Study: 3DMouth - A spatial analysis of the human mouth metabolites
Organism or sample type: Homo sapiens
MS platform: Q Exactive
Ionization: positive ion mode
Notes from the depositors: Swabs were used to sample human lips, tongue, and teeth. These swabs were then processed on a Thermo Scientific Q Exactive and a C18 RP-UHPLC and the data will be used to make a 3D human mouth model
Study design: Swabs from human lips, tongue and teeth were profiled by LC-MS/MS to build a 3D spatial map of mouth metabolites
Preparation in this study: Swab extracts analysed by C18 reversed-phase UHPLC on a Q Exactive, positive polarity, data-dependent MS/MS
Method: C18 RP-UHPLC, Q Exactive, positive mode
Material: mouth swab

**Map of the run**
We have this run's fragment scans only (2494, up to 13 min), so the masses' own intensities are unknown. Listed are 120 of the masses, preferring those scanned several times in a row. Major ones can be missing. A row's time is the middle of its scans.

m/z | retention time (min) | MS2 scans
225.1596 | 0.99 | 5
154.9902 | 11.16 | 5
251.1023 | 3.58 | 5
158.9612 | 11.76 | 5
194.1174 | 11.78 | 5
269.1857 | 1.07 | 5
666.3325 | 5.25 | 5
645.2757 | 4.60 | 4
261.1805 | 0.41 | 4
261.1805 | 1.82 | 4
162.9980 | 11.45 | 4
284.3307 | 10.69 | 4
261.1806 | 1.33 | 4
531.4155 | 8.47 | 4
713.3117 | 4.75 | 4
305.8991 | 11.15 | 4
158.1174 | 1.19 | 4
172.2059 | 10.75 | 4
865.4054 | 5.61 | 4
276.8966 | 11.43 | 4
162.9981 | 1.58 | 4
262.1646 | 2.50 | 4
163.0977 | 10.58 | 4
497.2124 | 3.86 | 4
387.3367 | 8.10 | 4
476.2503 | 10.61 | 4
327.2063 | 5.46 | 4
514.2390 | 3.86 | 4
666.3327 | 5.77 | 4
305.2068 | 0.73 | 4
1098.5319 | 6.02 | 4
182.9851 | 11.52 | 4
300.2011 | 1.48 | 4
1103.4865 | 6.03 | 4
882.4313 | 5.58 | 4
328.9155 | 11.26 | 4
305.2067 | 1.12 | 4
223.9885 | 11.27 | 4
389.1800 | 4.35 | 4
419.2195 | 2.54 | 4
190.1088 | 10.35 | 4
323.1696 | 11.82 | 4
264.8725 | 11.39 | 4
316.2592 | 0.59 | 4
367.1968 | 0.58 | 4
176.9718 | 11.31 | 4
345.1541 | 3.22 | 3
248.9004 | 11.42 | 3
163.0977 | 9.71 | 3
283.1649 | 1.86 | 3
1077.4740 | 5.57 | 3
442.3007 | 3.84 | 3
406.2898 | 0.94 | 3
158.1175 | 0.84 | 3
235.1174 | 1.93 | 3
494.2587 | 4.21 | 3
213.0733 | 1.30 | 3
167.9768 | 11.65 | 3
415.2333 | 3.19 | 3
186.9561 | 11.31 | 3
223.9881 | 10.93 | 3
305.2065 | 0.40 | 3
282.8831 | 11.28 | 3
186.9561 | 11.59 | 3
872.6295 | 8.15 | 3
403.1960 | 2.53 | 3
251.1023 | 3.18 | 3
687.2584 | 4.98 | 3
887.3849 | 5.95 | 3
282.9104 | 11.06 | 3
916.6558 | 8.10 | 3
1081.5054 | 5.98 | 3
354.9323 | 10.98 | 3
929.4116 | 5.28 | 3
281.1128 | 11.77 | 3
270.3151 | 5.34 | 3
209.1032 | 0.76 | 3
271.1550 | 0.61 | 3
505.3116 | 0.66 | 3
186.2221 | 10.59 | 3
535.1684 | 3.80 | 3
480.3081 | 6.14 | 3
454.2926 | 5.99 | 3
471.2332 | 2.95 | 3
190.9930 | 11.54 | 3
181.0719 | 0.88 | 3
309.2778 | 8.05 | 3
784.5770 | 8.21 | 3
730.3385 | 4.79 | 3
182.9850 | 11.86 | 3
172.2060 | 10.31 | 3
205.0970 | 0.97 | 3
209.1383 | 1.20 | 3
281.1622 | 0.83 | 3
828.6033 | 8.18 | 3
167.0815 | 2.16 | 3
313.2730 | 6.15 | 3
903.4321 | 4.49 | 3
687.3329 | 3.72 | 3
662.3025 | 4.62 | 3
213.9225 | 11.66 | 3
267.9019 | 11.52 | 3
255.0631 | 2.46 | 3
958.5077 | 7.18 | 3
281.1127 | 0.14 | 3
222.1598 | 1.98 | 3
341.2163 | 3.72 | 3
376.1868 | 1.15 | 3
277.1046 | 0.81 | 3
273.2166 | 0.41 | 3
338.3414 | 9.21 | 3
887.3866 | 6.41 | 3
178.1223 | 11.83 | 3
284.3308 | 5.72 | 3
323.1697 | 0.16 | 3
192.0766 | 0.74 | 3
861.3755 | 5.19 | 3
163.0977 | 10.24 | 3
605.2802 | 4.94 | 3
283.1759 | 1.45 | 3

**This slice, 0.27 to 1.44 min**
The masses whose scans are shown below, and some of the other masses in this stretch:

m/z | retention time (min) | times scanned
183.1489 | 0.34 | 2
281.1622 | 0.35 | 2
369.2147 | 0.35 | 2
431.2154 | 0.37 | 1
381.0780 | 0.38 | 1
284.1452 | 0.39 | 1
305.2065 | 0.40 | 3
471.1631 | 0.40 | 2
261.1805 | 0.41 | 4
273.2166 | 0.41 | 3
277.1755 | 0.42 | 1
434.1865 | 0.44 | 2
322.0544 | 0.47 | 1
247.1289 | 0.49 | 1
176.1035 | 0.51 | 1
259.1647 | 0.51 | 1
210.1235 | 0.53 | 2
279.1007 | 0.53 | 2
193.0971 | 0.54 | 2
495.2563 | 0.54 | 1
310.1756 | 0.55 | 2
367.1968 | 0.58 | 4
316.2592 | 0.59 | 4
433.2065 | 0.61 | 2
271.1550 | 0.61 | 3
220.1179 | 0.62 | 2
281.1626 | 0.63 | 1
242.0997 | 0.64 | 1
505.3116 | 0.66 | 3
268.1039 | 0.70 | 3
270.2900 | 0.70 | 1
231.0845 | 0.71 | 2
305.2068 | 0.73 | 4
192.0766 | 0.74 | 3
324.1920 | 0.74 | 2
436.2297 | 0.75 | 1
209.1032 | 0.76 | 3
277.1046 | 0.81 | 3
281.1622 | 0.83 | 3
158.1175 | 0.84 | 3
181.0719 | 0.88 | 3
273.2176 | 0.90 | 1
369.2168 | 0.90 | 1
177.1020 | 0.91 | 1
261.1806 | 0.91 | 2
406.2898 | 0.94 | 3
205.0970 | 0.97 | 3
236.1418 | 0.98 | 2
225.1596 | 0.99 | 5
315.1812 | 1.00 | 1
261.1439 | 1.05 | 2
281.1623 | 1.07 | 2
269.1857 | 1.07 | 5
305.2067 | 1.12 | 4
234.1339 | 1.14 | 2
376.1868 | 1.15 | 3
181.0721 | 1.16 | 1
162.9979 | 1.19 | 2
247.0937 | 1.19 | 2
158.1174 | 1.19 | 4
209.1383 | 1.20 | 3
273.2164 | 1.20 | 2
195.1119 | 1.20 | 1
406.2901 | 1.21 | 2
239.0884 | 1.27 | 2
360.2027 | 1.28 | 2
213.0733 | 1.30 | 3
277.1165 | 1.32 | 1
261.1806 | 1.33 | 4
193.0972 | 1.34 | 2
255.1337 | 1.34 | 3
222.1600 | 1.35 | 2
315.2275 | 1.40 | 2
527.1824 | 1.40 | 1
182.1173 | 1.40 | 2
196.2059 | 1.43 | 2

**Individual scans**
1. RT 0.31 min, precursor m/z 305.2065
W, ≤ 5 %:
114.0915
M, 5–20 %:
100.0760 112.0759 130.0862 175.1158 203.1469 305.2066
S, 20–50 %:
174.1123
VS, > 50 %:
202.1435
Tentative formulas, best first: C14H29N2O5+, score 0.74. Top candidate: [M+H]+ of C14H28N2O5. If C14H29N2O5+: peaks explained: 202.1435 C10H20NO3+, 174.1123 C8H16NO3+, 130.0862 C6H12NO2+, 114.0915 C6H12NO+, 112.0759 C6H10NO+, 100.0760 C5H10NO+.

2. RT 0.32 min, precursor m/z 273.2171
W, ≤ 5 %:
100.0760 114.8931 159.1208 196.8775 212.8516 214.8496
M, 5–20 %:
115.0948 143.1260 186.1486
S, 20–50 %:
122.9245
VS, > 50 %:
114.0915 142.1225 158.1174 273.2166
Tentative formulas, best first: C14H29N2O3+, score 0.69. Top candidate: [M+H]+ of C14H28N2O3. If C14H29N2O3+: assigned product ions: 186.1486 C10H20NO2+, 158.1174 C8H16NO2+, 142.1225 C8H16NO+, 114.0915 C6H12NO+, 100.0760 C5H10NO+.

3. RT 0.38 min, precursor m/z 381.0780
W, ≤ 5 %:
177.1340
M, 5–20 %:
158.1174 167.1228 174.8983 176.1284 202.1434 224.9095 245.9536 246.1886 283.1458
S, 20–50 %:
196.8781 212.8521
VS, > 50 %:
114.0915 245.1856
Likely inorganic or metal-containing ion. This scan alone may not settle the call. Confidence 0.77.

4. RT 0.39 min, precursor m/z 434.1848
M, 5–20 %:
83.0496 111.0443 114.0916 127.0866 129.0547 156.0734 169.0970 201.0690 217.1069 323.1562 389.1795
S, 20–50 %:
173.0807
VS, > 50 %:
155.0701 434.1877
Small ions: 83.0496 C5H7O+.

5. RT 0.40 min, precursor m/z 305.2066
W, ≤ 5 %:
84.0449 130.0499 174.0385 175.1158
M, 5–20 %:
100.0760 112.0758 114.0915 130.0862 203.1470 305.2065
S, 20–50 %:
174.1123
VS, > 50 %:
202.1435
Tentative formulas, best first: C14H29N2O5+, score 0.76. Top candidate: [M+H]+ of C14H28N2O5. If C14H29N2O5+: assigned ions: 202.1435 C10H20NO3+, 174.1123 C8H16NO3+, 130.0862 C6H12NO2+, 114.0915 C6H12NO+, 112.0758 C6H10NO+, 100.0760 C5H10NO+.

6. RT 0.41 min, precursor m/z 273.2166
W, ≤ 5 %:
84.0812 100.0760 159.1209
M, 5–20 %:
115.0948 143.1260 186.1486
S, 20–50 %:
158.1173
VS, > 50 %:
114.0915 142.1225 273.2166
Tentative formulas, best first: C14H29N2O3+, score 0.81. Top candidate: [M+H]+ of C14H28N2O3. If C14H29N2O3+: assigned product ions: 186.1486 C10H20NO2+, 158.1173 C8H16NO2+, 142.1225 C8H16NO+, 114.0915 C6H12NO+, 100.0760 C5H10NO+.

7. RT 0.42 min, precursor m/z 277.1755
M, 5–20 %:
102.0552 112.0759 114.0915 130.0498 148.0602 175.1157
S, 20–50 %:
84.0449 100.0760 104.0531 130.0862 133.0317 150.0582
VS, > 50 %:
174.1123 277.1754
Ion C12H25N2O5+, likely [M+H]+ of C12H24N2O5; structure open. Confidence 0.85. Likely class: Oxazinanes. This scan alone may not settle the call.
Peaks: 277.1754 = C12H25N2O5+ precursor; 174.1123 = C8H16NO3+; 148.0602 = C5H10NO4+; 130.0862 = C6H12NO2+; 130.0498 = C5H8NO3+; 114.0915 = C6H12NO+; 112.0759 = C6H10NO+; 102.0552 = C4H8NO2+; 100.0760 = C5H10NO+; 84.0449 = C4H6NO+
Ranked candidates for C12H24N2O5 [M+H]+: [O-][N+]1(CCOCC[N+]2([O-])CCOCC2)CCOCC1 (in silico), p=0.13; 4-[2-(2-morpholin-4-yloxyethoxy)ethoxy]morpholine, C(CON1CCOCC1)OCCON1CCOCC1, p=0.03; other, p=0.84

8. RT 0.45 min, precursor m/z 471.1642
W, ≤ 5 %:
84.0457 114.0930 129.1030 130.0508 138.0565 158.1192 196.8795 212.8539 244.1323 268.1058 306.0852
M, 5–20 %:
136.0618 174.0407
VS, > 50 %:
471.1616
Small ions: 130.0508 C5H8NO3+, 129.1030 C6H13N2O+.

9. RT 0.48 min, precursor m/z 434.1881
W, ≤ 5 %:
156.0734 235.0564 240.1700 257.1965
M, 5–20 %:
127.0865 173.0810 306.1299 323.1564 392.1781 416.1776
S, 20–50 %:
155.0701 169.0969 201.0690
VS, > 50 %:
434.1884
Ion C17H32N5O4S2+, likely [M+H]+ of C17H31N5O4S2; structure open. Confidence 0.83.
Peaks: 434.1884 = C17H32N5O4S2+ precursor; 416.1776 = C17H30N5O3S2+ (loss of H2O); 392.1781 = C15H30N5O3S2+ (loss of C2H2O); 323.1564 = C12H27N4O2S2+; 306.1299 = C12H24N3O2S2+; 257.1965 = C12H25N4O2+; 240.1700 = C12H22N3O2+; 201.0690 = C8H13N2O2S+; 173.0810 = C8H13O4+; 169.0969 = C8H13N2O2+; 127.0865 = C6H11N2O+

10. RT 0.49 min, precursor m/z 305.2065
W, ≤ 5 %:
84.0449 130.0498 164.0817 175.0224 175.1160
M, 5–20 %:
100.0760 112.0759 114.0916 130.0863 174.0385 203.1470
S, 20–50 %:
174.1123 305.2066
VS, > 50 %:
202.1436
Small ions: 114.0916 C6H12NO+, 100.0760 C5H10NO+. Tentative formulas, best first: C14H29N2O5+, score 0.33.

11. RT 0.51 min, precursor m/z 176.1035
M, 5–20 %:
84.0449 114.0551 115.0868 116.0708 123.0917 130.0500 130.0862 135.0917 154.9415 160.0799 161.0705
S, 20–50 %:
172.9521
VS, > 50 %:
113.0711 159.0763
Tentatively Citrulline, NC(=O)NCCCC(N)C(=O)O (C6H13N3O3, [M+H]+). Confidence 0.64. Likely class: Carboxylic acids and derivatives.
Peaks: 159.0763 = C6H11N2O3+ (loss of NH3); 130.0500 = C5H8NO3+ (loss of CH6N2); 116.0708 = C5H10NO2+ (loss of CH4N2O); 115.0868 = C5H11N2O+ (loss of CH3NO2); 114.0551 = C5H8NO2+ (loss of CH6N2O); 113.0711 = C5H9N2O+ (loss of CH5NO2); 84.0449 = C4H6NO+ (loss of C2H8N2O2)
Ranked candidates for C6H13N3O3 [M+H]+: Citrulline, NC(=O)NCCCC(N)C(=O)O, p=0.64; other, p=0.36

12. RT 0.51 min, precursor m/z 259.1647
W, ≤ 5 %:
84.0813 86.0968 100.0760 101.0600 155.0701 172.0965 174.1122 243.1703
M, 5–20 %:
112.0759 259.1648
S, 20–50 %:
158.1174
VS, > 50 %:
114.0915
Ion C12H23N2O4+, likely [M+H]+ of C12H22N2O4; structure open. Confidence 0.78.
Peaks: 259.1648 = C12H23N2O4+ precursor; 158.1174 = C8H16NO2+; 114.0915 = C6H12NO+; 112.0759 = C6H10NO+; 100.0760 = C5H10NO+; 86.0968 = C5H12N+

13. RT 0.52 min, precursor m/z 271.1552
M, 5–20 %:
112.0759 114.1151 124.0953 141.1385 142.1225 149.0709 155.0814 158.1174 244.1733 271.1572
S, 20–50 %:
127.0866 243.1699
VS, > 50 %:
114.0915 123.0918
Ion C15H19N4O+, likely [M+H]+ of C15H18N4O; structure open. Confidence 0.72.
Peaks: 271.1572 = C15H19N4O+ precursor; 149.0709 = C8H9N2O+; 127.0866 = C6H11N2O+; 123.0918 = C7H11N2+; 114.0915 = C6H12NO+; 112.0759 = C6H10NO+
Ranked candidates for C15H18N4O [M+H]+: 1,3-bis(5-amino-2-methylphenyl)urea, Cc1ccc(N)cc1NC(=O)Nc1cc(N)ccc1C, p=0.36; 1,3-bis(3-amino-4-methylphenyl)urea, Cc1ccc(NC(=O)Nc2ccc(C)c(N)c2)cc1N, p=0.09; 1,3-bis(3-amino-2-methylphenyl)urea, Cc1c(N)cccc1NC(=O)Nc1cccc(N)c1C, p=0.04; other, p=0.51

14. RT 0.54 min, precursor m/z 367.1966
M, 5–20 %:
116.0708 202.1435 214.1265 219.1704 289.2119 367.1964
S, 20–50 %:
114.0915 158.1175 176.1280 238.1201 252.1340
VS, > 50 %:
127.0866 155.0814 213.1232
Likely NCC(=O)N1CCCC1C(=O)N1CCCC1C(=O)N1CCCC1C(=O)O or a close isomer (C17H26N4O5, [M+H]+). Confidence 0.72.
Peaks: 367.1964 = C17H27N4O5+ precursor; 252.1340 = C12H18N3O3+; 238.1201 = C11H16N3O3+; 219.1704 = C10H23N2O3+; 213.1232 = C10H17N2O3+; 202.1435 = C10H20NO3+; 176.1280 = C8H18NO3+; 158.1175 = C8H16NO2+; 127.0866 = C6H11N2O+; 116.0708 = C5H10NO2+; 114.0915 = C6H12NO+

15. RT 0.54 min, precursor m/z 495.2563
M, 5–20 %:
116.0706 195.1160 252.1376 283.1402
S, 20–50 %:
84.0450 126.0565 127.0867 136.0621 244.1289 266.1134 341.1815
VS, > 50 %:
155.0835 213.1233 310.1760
Ion C22H35N6O7+, likely [M+H]+ of C22H34N6O7; structure open. Confidence 0.96. Likely class: Polypeptides.
Peaks: 341.1815 = C15H25N4O5+; 310.1760 = C15H24N3O4+; 283.1402 = C12H19N4O4+; 266.1134 = C12H16N3O4+; 244.1289 = C10H18N3O4+; 213.1233 = C10H17N2O3+; 136.0621 = C5H6N5+; 127.0867 = C6H11N2O+; 116.0706 = C5H10NO2+; 84.0450 = C4H6NO+
Ranked candidates for C22H34N6O7 [M+H]+: NC(=O)CCC(N)C(=O)NCC(=O)N1CCCC1C(=O)N1CCCC1C(=O)N1CCCC1C(=O)O (in silico), p=0.07; NCC(=O)NC(CCC(N)=O)C(=O)N1CCCC1C(=O)N1CCCC1C(=O)N1CCCC1C(=O)O (in silico), p=0.06; other, p=0.87

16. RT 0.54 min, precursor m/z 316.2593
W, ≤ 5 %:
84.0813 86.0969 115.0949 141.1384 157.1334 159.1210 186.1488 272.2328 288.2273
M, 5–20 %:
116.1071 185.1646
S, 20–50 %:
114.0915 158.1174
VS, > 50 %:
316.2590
Small ions: 86.0969 C5H12N+. Tentative formulas, best first: C16H34N3O3+, score 0.41.

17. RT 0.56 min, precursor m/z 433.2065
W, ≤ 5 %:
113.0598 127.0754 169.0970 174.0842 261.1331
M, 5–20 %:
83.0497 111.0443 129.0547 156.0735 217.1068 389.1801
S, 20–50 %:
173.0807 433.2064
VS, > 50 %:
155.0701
Tentatively 1,4,7,14,17,20-hexaoxacyclohexacosane-8,13,21,26-tetrone, O=C1CCCCC(=O)OCCOCCOC(=O)CCCCC(=O)OCCOCCO1 (C20H32O10, [M+H]+). Confidence 0.67. Likely class: Carboxylic acids and derivatives.
Peaks: 433.2064 = C20H33O10+ precursor; 389.1801 = C18H29O9+ (loss of C2H4O); 217.1068 = C10H17O5+; 173.0807 = C8H13O4+; 129.0547 = C6H9O3+; 111.0443 = C6H7O2+; 83.0497 = C5H7O+
Ranked candidates for C20H32O10 [M+H]+: 1,4,7,14,17,20-hexaoxacyclohexacosane-8,13,21,26-tetrone, O=C1CCCCC(=O)OCCOCCOC(=O)CCCCC(=O)OCCOCCO1, p=0.67; other, p=0.33

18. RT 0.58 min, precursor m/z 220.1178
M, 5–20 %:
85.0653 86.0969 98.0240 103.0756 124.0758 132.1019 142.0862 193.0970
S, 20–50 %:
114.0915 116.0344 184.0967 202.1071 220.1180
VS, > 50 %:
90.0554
Level 3: C9H17NO5 | [M+H]+ | pantothenic acid or isomer | CC(C)(CO)C(O)C(=O)NCCC(=O)O.
Peaks: 220.1180 = C9H18NO5+ precursor; 202.1071 = C9H16NO4+ (loss of H2O); 184.0967 = C9H14NO3+ (loss of 2 H2O); 142.0862 = C7H12NO2+ (loss of C2H6O3); 124.0758 = C7H10NO+; 116.0344 = C4H6NO3+; 103.0756 = C5H11O2+; 98.0240 = C4H4NO2+; 90.0554 = C3H8NO2+; 86.0969 = C5H12N+; 85.0653 = C5H9O+

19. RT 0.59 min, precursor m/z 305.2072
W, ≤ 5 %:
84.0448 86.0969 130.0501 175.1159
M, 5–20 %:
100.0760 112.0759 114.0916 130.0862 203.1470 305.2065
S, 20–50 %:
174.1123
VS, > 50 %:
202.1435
Small ions: 114.0916 C6H12NO+, 112.0759 C6H10NO+, 100.0760 C5H10NO+. Tentative formulas, best first: C14H29N2O5+, score 0.43.

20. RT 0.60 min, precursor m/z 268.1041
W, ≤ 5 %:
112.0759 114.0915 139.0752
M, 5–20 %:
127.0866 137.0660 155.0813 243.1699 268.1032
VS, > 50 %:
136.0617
[M+H]+ of C10H13N5O4, probably Adenosine, Nc1ncnc2c1ncn2C1OC(CO)C(O)C1O. Confidence 0.87. Likely class: Purine nucleosides.
Peaks: 268.1032 = C10H14N5O4+ precursor; 136.0617 = C5H6N5+ protonated adenine; 127.0866 = C6H11N2O+; 114.0915 = C6H12NO+
Ranked candidates for C10H13N5O4 [M+H]+: Adenosine, Nc1ncnc2c1ncn2C1OC(CO)C(O)C1O, p=0.87; other, p=0.13

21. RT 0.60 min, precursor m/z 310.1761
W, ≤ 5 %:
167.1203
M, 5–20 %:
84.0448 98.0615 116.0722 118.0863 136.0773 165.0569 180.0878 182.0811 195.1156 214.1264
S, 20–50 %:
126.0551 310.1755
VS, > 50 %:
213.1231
Likely Pro-Pro-Pro, O=C(O)C1CCCN1C(=O)C1CCCN1C(=O)C1CCCN1 or a close isomer (C15H23N3O4, [M+H]+). This scan alone may not settle the call. Confidence 0.71.
Peaks: 310.1755 = C15H24N3O4+ precursor; 213.1231 = C10H17N2O3+ (loss of C5H7NO); 182.0811 = C9H12NO3+; 165.0569 = C12H7N+•; 126.0551 = C6H8NO2+; 118.0863 = C5H12NO2+; 84.0448 = C4H6NO+

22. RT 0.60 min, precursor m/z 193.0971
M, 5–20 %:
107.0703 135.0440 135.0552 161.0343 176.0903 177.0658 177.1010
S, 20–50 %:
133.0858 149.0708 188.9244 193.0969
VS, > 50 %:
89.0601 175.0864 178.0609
Ion C10H13N2O2+, likely [M+H]+ of C10H12N2O2; structure open. Confidence 0.84.
Peaks: 193.0969 = C10H13N2O2+ precursor; 177.0658 = C9H9N2O2+ (loss of CH4); 175.0864 = C10H11N2O+ (loss of H2O); 149.0708 = C8H9N2O+ (loss of C2H4O); 135.0552 = C7H7N2O+ (loss of C3H6O); 135.0440 = C8H7O2+ (loss of C2H6N2)

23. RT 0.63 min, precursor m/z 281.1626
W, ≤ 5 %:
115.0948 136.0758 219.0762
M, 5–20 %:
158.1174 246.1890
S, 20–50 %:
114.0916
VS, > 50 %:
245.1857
Losses from the precursor: HCl to 245.1857. Small ions: 114.0916 C6H12NO+.

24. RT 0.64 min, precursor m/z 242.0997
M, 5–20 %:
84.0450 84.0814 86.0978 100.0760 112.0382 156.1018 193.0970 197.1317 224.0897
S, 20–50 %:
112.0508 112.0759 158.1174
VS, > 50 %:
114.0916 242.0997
Comes out with scan 18, and the two masses fit one molecule, C9H17NO5, as [M+H]+ there and [M+Na]+ here. That would make the ion C9H17NNaO5+.
Peaks: 242.0997 = C9H17NNaO5+ precursor; 224.0897 = C9H15NNaO4+ (loss of H2O); 158.1174 = C8H16NO2+ (loss of CHNaO3); 156.1018 = C8H14NO2+ (loss of CH3NaO3); 114.0916 = C6H12NO+; 112.0759 = C6H10NO+; 100.0760 = C5H10NO+; 84.0814 = C5H10N+; 84.0450 = C4H6NO+

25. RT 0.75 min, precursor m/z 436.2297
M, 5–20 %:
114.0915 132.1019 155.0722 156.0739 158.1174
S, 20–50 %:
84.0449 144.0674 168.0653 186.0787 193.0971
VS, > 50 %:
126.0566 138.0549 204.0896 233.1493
Ion C18H34N3O9+, likely [M+H]+ of C18H33N3O9; structure open. Confidence 0.96. Likely class: Organooxygen compounds.
Peaks: 233.1493 = C10H21N2O4+; 204.0896 = C11H12N2O2+•; 193.0971 = C10H13N2O2+; 186.0787 = C11H10N2O+•; 168.0653 = C8H10NO3+; 158.1174 = C8H16NO2+; 138.0549 = C7H8NO2+; 132.1019 = C6H14NO2+; 114.0915 = C6H12NO+; 84.0449 = C4H6NO+
Ranked candidates for C18H33N3O9 [M+H]+: CC(=O)NC1C(OC(C)C(N)C(=O)NC(CC(C)C)C(=O)O)OC(CO)C(O)C1O (in silico), p=0.10; CCC(C)C(NC(=O)C(N)C(C)OC1OC(CO)C(O)C(O)C1NC(C)=O)C(=O)O (in silico), p=0.06; other, p=0.84

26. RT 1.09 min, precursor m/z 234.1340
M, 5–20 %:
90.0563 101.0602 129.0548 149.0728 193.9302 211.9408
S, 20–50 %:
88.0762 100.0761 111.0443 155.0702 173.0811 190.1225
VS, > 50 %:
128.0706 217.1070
The ion is C10H20NO5+. Confidence 1.00.
Peaks: 217.1070 = C10H17O5+ (loss of NH3); 173.0811 = C8H13O4+ (loss of C2H7NO); 129.0548 = C6H9O3+; 111.0443 = C6H7O2+; 101.0602 = C5H9O2+

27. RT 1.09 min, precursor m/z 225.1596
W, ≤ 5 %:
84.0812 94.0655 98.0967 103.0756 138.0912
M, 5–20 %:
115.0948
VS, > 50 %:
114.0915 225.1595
Ion C12H21N2O2+, likely [M+H]+ of C12H20N2O2; structure open. Confidence 0.97.
Peaks: 225.1595 = C12H21N2O2+ precursor; 114.0915 = C6H12NO+; 84.0812 = C5H10N+

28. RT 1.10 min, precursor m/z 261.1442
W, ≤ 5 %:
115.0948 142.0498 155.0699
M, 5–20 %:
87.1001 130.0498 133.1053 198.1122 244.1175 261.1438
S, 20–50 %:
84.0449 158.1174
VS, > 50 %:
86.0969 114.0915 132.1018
Formula C11H20N2O5, ion [M+H]+. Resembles gamma-Glutamylleucine (CC(C)CC(NC(=O)CCC(N)C(=O)O)C(=O)O) but not peak for peak; possibly an isomer. Compound class: Carboxylic acids and derivatives.
Peaks: 261.1438 = C11H21N2O5+ precursor; 244.1175 = C11H18NO5+ (loss of NH3); 198.1122 = C10H16NO3+ (loss of CH5NO2); 142.0498 = C6H8NO3+; 132.1018 = C6H14NO2+; 130.0498 = C5H8NO3+; 86.0969 = C5H12N+; 84.0449 = C4H6NO+

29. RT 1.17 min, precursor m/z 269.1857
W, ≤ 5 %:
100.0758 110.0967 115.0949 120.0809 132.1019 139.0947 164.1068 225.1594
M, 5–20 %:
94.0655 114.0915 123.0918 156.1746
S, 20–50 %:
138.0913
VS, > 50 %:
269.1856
The ion is C14H25N2O3+. Confidence 0.96.
Peaks: 269.1856 = C14H25N2O3+ precursor; 225.1594 = C12H21N2O2+ (loss of C2H4O); 164.1068 = C10H14NO+; 156.1746 = C10H22N+; 138.0913 = C8H12NO+; 132.1019 = C6H14NO2+; 123.0918 = C7H11N2+; 120.0809 = C8H10N+; 114.0915 = C6H12NO+; 110.0967 = C7H12N+; 100.0758 = C5H10NO+; 94.0655 = C6H8N+

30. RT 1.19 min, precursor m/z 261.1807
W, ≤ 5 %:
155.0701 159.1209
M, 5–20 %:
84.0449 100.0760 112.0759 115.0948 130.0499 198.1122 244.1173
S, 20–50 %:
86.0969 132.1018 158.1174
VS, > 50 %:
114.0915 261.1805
The ion is C12H25N2O4+. Confidence 0.99.
Peaks: 261.1805 = C12H25N2O4+ precursor; 198.1122 = C10H16NO3+; 158.1174 = C8H16NO2+; 132.1018 = C6H14NO2+; 130.0499 = C5H8NO3+; 114.0915 = C6H12NO+; 112.0759 = C6H10NO+; 100.0760 = C5H10NO+; 86.0969 = C5H12N+; 84.0449 = C4H6NO+

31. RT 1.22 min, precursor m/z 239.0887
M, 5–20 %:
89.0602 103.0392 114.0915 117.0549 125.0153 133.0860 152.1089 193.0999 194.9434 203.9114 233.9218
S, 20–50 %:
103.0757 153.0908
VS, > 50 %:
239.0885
The ion is C10H16NaO5+. Another ion of the same compound would help confirm this. Confidence 0.91.
Peaks: 239.0885 = C10H16NaO5+ precursor; 153.0908 = C9H13O2+ (loss of CH3NaO3); 133.0860 = C6H13O3+; 117.0549 = C5H9O3+; 103.0757 = C5H11O2+; 103.0392 = C4H7O3+; 89.0602 = C4H9O2+

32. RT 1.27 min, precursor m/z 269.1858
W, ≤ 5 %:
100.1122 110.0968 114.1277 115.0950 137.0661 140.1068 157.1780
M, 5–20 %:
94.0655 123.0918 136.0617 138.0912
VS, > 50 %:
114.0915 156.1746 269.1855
The ion is C14H25N2O3+. Confidence 0.96.
Peaks: 269.1855 = C14H25N2O3+ precursor; 156.1746 = C10H22N+; 138.0912 = C8H12NO+; 123.0918 = C7H11N2+; 114.0915 = C6H12NO+; 94.0655 = C6H8N+

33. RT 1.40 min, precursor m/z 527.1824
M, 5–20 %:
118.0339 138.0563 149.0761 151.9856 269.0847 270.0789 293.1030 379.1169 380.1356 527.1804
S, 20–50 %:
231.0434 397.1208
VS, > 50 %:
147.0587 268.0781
Ion C19H35N4O9S2+, likely [M+H]+ of C19H34N4O9S2; structure open. Confidence 0.92. Likely class: Carboxylic acids and derivatives.
Peaks: 527.1804 = C19H35N4O9S2+ precursor; 397.1208 = C13H25N4O6S2+; 293.1030 = C16H21OS2+; 147.0587 = C5H11N2OS+
Ranked candidates for C19H34N4O9S2 [M+H]+: CC(C)(CO)C(O)C(=O)NCCC(=O)NCCSSCC(NC(=O)CCC(N)C(=O)O)C(=O)O (in silico), p=0.21; other, p=0.79

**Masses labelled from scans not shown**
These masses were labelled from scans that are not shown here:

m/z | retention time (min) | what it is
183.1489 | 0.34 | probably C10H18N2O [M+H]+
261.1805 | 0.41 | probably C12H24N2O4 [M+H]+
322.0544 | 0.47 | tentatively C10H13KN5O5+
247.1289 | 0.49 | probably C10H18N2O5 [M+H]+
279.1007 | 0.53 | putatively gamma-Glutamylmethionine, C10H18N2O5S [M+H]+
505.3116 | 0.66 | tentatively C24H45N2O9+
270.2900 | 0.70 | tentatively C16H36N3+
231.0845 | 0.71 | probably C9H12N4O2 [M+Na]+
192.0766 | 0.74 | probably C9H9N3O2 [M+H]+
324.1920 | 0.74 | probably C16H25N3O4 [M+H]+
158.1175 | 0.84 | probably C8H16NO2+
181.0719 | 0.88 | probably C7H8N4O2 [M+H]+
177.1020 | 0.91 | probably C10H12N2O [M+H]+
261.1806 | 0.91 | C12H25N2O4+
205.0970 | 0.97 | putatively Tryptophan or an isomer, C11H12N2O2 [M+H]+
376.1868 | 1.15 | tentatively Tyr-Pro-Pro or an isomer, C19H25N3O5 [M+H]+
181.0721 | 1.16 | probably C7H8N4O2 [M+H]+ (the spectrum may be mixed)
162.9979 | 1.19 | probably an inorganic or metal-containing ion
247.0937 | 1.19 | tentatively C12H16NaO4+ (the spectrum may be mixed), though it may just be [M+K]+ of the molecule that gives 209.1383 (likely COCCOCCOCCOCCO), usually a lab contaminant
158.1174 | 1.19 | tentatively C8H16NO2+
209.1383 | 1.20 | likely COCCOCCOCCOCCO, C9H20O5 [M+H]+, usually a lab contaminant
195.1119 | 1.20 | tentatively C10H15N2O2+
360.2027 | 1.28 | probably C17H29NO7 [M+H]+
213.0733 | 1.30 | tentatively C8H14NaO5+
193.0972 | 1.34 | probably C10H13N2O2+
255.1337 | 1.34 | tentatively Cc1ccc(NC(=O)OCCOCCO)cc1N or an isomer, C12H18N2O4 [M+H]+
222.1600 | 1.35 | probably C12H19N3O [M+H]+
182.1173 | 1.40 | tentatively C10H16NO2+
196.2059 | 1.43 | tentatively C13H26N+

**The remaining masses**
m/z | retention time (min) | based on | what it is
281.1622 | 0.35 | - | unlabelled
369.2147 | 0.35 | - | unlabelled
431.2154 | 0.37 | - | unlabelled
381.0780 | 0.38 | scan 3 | probably an inorganic or metal-containing ion
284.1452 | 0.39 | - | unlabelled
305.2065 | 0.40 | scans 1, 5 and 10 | unlabelled
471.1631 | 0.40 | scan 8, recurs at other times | unlabelled (perhaps background, or a peak's tail)
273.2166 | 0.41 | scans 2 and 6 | unlabelled
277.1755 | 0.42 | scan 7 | probably C12H24N2O5 [M+H]+
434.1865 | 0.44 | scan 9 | probably C17H31N5O4S2 [M+H]+
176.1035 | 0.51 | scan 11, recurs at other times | tentatively Citrulline, C6H13N3O3 [M+H]+ (perhaps background, or a peak's tail)
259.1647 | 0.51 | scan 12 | probably C12H22N2O4 [M+H]+
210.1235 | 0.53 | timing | probably [M+NH4]+ of the molecule that gives 193.0971 (C10H12N2O2)
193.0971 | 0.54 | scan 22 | probably C10H12N2O2 [M+H]+
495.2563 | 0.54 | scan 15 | probably C22H34N6O7 [M+H]+
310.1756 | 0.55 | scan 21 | likely Pro-Pro-Pro or an isomer, C15H23N3O4 [M+H]+
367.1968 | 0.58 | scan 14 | likely NCC(=O)N1CCCC1C(=O)N1CCCC1C(=O)N1CCCC1C(=O)O or an isomer, C17H26N4O5 [M+H]+
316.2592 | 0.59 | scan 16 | unlabelled
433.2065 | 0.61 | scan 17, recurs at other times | tentatively 1,4,7,14,17,20-hexaoxacyclohexacosane-8,13,21,26-tetrone, C20H32O10 [M+H]+, usually a lab contaminant (perhaps background, or a peak's tail)
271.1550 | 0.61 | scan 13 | probably C15H18N4O [M+H]+
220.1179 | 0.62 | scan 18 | tentatively pantothenic acid or an isomer, C9H17NO5 [M+H]+
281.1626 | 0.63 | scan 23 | unlabelled
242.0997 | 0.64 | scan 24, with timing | probably [M+Na]+ of the molecule that gives 220.1179 (tentatively pantothenic acid or an isomer)
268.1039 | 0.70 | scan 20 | likely Adenosine, C10H13N5O4 [M+H]+
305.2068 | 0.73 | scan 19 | unlabelled
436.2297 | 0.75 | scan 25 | probably C18H33N3O9 [M+H]+
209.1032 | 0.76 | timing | probably [M+NH4]+ of the molecule that gives 192.0766 (C9H9N3O2)
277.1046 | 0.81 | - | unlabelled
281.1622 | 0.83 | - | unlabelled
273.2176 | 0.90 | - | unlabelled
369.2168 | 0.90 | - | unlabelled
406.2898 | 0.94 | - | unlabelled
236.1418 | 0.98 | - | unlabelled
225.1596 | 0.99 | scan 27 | probably C12H20N2O2 [M+H]+
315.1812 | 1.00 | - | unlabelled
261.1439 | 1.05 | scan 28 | tentatively gamma-Glutamylleucine or an isomer, C11H20N2O5 [M+H]+
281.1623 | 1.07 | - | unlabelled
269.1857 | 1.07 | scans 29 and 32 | C14H25N2O3+
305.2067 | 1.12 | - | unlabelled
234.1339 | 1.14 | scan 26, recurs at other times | C10H20NO5+ (perhaps background, or a peak's tail)
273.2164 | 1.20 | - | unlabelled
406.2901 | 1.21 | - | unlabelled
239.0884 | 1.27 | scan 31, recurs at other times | probably C10H16NaO5+ (perhaps background, or a peak's tail)
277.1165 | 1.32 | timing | probably [M+Na]+ of the molecule that gives 255.1337 (tentatively Cc1ccc(NC(=O)OCCOCCO)cc1N or an isomer)
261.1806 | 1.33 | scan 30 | C12H25N2O4+
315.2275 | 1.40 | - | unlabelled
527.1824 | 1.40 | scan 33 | probably C19H34N4O9S2 [M+H]+

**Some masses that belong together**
- At 0.54 min, 2 masses probably come from one molecule, C10H12N2O2: 193.0971 [M+H]+ and 210.1235 [M+NH4]+.
- At 0.62 min, 2 masses probably come from one molecule, tentatively pantothenic acid or an isomer (C9H17NO5): 220.1179 [M+H]+ and 242.0997 [M+Na]+.
- At 0.74 min, 2 masses probably come from one molecule, C9H9N3O2: 192.0766 [M+H]+ and 209.1032 [M+NH4]+.
- At 1.34 min, 2 masses probably come from one molecule, tentatively Cc1ccc(NC(=O)OCCOCCO)cc1N or an isomer (C12H18N2O4): 255.1337 [M+H]+ and 277.1165 [M+Na]+.